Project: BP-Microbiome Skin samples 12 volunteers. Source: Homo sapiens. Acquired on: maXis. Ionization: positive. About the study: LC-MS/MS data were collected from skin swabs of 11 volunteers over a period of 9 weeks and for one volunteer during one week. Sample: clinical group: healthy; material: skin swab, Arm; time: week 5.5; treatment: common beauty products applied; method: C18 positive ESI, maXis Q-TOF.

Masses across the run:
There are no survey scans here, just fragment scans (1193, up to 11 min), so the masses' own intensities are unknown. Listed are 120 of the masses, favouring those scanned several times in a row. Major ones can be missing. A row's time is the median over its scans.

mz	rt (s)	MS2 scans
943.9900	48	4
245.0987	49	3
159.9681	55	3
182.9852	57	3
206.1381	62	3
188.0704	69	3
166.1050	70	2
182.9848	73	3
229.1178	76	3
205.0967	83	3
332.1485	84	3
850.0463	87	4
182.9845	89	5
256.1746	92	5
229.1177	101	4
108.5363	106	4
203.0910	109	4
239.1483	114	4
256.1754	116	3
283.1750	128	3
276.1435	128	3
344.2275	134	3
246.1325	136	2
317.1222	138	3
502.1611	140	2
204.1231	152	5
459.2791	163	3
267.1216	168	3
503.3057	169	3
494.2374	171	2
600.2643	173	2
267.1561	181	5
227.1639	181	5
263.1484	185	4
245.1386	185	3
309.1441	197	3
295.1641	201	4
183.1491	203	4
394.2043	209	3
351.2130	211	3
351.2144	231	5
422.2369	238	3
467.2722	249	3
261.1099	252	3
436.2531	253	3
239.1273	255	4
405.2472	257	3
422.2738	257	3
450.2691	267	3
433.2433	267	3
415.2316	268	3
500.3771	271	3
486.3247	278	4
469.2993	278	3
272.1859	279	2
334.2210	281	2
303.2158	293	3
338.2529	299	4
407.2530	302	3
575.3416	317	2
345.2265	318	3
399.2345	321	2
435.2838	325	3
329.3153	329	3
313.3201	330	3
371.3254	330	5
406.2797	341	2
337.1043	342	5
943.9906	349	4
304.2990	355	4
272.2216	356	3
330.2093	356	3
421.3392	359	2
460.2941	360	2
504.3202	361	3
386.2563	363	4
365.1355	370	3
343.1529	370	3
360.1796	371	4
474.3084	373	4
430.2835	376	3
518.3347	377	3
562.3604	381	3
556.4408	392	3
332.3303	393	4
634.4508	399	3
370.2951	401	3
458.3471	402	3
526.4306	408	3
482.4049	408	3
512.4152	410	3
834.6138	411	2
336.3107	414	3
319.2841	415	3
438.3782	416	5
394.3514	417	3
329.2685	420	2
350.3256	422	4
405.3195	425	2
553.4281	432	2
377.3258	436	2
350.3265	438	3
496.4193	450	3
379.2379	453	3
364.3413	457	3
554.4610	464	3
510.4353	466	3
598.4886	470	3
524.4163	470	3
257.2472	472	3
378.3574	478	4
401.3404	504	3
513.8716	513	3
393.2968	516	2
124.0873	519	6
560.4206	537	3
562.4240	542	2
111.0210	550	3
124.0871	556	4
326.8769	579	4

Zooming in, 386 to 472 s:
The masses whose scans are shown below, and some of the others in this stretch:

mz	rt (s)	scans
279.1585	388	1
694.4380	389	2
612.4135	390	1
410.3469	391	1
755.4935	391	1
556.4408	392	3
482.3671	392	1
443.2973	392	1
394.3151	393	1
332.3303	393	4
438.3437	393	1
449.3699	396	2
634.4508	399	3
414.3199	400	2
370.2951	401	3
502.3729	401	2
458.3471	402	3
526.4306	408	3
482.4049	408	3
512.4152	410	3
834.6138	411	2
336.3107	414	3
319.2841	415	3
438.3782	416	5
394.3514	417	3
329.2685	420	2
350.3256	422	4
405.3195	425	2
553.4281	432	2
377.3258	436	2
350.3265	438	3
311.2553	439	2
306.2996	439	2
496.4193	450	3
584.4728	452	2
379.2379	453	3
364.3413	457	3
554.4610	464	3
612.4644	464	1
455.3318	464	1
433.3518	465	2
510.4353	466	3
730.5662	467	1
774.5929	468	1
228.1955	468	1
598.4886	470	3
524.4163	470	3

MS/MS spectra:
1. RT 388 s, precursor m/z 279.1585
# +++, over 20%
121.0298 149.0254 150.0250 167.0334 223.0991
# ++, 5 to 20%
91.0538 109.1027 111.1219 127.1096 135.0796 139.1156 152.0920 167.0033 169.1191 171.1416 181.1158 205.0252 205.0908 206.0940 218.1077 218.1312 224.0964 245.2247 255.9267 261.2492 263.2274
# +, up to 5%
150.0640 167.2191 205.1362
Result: C16H23O4+; most likely C16H22O4 as [M+H]+. No structure assigned. Much of the strong signal is not assigned to this ion.

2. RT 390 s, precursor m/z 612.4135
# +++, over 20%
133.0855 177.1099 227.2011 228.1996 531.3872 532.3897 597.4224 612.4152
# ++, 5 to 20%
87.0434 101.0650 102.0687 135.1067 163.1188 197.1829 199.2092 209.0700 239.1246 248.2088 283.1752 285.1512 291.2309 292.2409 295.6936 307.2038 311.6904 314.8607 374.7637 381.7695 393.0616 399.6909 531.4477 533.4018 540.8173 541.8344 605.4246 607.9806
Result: Small ions: 87.0434 C4H7O2+.

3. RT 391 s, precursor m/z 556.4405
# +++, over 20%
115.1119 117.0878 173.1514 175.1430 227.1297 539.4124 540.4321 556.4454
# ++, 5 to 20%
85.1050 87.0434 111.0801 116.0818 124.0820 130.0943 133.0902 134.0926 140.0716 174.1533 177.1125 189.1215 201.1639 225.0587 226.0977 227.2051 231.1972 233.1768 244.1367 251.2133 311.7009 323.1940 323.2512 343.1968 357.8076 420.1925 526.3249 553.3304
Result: Best ion formula, uncertain: C28H62NO9+.

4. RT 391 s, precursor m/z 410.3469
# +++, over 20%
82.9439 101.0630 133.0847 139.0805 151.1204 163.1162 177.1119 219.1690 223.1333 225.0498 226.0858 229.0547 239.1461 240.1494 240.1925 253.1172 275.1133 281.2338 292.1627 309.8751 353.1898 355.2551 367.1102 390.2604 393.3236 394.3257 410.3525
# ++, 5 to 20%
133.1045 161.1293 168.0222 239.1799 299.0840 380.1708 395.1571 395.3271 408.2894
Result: Composition C21H48NO6+; not identified further. A better scan would help confirm this. Much of the strong signal is not assigned to this ion.

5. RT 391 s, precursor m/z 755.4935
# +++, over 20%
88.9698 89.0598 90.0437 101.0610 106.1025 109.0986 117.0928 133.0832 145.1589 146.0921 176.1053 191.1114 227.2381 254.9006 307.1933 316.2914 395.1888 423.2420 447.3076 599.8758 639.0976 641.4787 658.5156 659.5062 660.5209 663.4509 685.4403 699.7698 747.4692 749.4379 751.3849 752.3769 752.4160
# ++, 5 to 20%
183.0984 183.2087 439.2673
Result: Small ions: 145.1589 C9H21O+, 101.0610 C5H9O2+, 89.0598 C4H9O2+. Possible markers: 89.0598 (polyethylene glycol unit).

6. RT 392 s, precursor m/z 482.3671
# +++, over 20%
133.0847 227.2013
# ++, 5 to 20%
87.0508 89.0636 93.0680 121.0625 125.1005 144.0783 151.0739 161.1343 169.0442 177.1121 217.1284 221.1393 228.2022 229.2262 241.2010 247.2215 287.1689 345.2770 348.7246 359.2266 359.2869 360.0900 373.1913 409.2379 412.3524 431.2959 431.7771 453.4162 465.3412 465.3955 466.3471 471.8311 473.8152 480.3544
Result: Composition C24H52NO8+; not identified further. A better scan would help confirm this. Much of the strong signal is not assigned to this ion.

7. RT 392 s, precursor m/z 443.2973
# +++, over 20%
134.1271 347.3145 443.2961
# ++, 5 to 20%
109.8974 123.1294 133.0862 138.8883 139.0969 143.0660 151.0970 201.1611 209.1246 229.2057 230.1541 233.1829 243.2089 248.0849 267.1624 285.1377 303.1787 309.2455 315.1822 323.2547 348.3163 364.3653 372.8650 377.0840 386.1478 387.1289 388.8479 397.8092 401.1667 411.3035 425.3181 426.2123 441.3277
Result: Composition C22H44NaO7+; not identified further. Another ion of the same compound would help confirm this. Much of the strong signal is not assigned to this ion.

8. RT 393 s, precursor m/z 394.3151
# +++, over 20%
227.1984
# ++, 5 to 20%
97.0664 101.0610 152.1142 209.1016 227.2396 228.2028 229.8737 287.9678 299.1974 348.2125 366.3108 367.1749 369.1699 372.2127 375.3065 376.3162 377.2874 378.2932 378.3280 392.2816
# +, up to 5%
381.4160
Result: Best ion formula, uncertain: C20H44NO6+. Much of the strong signal is not assigned to this ion.

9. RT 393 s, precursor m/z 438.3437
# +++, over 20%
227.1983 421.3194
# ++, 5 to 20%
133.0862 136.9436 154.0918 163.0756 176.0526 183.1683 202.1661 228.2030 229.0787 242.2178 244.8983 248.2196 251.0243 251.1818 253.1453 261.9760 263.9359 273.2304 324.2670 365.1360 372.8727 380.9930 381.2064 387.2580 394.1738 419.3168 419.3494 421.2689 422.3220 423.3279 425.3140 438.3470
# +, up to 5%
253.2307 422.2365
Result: Composition C22H48NO7+; not identified further. A better scan would help confirm this.

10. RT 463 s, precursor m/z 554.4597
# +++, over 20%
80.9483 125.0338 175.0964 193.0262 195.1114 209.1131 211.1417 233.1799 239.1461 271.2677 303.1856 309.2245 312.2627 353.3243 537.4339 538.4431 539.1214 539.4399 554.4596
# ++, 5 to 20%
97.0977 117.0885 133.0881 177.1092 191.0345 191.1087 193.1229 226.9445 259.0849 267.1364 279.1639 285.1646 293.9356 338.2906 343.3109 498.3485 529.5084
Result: Best ion formula, uncertain: C29H64NO8+. A better scan would help confirm this.

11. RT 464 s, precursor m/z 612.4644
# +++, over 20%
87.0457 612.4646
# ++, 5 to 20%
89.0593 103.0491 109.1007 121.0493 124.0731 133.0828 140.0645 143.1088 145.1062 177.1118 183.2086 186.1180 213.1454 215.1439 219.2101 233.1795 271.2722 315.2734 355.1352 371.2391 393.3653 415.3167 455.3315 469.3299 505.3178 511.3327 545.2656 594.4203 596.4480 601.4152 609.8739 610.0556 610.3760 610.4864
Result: Small ions: 103.0491 C3H7N2O2+, 89.0593 C4H9O2+. Possible markers: 89.0593 (polyethylene glycol unit).

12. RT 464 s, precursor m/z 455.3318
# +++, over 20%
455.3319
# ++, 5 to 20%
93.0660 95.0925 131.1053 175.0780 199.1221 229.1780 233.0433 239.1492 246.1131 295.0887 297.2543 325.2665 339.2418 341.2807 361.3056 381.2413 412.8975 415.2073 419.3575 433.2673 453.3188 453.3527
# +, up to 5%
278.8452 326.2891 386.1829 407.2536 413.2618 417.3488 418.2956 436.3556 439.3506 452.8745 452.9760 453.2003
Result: Best ion formula, uncertain: C24H48NaO6+. Another ion of the same compound would help confirm this.

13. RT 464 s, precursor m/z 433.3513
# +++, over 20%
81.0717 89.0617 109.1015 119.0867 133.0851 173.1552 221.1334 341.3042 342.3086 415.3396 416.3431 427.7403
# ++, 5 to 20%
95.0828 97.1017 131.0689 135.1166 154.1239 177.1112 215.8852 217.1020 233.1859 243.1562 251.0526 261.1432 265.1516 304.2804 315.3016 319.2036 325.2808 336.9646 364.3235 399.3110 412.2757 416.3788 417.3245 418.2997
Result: Best ion formula, uncertain: C24H49O6+. Much of the strong signal is not assigned to this ion.

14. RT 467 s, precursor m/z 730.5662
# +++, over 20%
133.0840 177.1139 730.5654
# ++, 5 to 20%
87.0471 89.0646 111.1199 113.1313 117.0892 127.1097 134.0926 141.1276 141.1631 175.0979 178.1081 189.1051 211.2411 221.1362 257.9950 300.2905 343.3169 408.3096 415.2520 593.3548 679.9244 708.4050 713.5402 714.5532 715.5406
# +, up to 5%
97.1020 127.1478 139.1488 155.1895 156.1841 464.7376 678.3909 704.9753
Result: Best ion formula, uncertain: C37H80NO12+.

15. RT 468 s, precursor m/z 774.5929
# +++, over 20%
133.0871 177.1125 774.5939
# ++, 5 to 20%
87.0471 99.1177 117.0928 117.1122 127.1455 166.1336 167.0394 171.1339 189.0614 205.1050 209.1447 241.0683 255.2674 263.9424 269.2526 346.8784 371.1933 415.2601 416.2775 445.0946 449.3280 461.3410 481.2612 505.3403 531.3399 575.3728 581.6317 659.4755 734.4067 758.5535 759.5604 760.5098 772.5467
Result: Best ion formula, uncertain: C39H84NO13+. A better scan would help confirm this.

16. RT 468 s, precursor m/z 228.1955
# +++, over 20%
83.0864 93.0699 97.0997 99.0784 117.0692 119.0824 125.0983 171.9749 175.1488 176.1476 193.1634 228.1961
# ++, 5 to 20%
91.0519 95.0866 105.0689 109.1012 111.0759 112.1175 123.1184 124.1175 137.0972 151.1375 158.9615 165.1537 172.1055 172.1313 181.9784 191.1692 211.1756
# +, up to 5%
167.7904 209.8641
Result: Composition C13H26NO2+; not identified further.

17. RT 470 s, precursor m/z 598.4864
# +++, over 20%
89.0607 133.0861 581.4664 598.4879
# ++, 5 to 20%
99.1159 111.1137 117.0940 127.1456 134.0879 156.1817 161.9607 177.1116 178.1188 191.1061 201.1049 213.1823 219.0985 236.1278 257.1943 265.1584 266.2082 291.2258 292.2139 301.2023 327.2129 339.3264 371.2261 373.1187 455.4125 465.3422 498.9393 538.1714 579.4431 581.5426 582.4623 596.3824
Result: Best ion formula, uncertain: C31H68NO9+. A better scan would help confirm this. Estimated probability 0.79.
Assigned peaks: 99.1159 C7H15+ | 191.1061 C12H15O2+ | 236.1278 C13H18NO3+ | 292.2139 C14H30NO5+ | 301.2023 C16H29O5+ | 371.2261 C16H35O9+ | 455.4125 C28H55O4+ | 581.4664 C31H65O9+ (NH3 lost) | 582.4623 C30H64NO9+ (CH4 lost) | 598.4879 C31H68NO9+ precursor

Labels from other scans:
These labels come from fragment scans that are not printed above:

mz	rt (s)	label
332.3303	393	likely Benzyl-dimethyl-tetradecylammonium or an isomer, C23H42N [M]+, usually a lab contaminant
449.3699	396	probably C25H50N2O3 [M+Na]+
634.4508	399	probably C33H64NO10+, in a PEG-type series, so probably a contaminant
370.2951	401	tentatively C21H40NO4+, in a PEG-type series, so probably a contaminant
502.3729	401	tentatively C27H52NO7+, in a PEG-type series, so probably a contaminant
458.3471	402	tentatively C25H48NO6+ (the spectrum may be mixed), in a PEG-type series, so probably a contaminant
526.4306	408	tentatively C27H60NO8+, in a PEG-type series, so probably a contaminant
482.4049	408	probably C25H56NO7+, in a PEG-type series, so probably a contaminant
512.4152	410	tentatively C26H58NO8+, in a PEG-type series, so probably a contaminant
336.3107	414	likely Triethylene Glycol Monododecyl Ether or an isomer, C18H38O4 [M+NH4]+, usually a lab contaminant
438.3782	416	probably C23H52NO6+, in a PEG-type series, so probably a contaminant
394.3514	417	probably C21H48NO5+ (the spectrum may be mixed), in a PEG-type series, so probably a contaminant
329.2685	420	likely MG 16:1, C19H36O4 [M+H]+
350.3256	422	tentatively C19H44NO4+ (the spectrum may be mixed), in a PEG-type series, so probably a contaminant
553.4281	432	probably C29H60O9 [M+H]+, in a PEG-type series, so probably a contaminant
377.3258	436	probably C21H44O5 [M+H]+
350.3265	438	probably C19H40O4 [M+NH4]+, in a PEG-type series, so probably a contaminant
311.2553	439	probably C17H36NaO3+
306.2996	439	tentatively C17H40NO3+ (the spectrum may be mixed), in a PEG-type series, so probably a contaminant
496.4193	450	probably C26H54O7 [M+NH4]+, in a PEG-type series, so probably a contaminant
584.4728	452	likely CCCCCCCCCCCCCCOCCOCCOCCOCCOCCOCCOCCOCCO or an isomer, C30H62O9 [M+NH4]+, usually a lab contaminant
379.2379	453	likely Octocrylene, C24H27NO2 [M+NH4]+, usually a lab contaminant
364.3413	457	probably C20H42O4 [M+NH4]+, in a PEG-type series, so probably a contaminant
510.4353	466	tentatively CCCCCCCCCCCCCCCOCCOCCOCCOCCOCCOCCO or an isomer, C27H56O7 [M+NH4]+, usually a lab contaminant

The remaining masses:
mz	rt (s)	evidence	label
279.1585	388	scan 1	probably C16H22O4 [M+H]+ (the spectrum may be mixed)
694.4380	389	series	probably an ethoxylated polymer, in a series with steps of C2H4O
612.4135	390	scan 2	no label
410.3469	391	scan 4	probably C21H48NO6+ (the spectrum may be mixed)
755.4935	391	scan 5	no label
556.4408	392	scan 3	tentatively C28H62NO9+, in a PEG-type series, so probably a contaminant
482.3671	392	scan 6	probably C24H52NO8+ (the spectrum may be mixed)
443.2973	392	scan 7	probably C22H44NaO7+ (the spectrum may be mixed)
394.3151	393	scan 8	tentatively C20H44NO6+ (the spectrum may be mixed)
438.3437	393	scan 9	probably C22H48NO7+
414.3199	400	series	probably an ethoxylated polymer, in a series with steps of C2H4O
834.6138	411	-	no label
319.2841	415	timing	probably [M+H]+ of the molecule that gives 336.3107 (likely Triethylene Glycol Monododecyl Ether or an isomer), usually a lab contaminant
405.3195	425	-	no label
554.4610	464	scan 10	tentatively C29H64NO8+, in a PEG-type series, so probably a contaminant
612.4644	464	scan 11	no label
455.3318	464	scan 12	tentatively C24H48NaO6+
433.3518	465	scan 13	tentatively C24H49O6+ (the spectrum may be mixed)
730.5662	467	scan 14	tentatively C37H80NO12+
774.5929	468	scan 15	tentatively C39H84NO13+
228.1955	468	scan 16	probably C13H26NO2+
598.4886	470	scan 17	tentatively C31H68NO9+, in a PEG-type series, so probably a contaminant
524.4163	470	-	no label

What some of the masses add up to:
- At 414 s, 2 masses probably come from one molecule, likely Triethylene Glycol Monododecyl Ether or an isomer (C18H38O4), usually a lab contaminant: 336.3107 [M+NH4]+ and 319.2841 [M+H]+.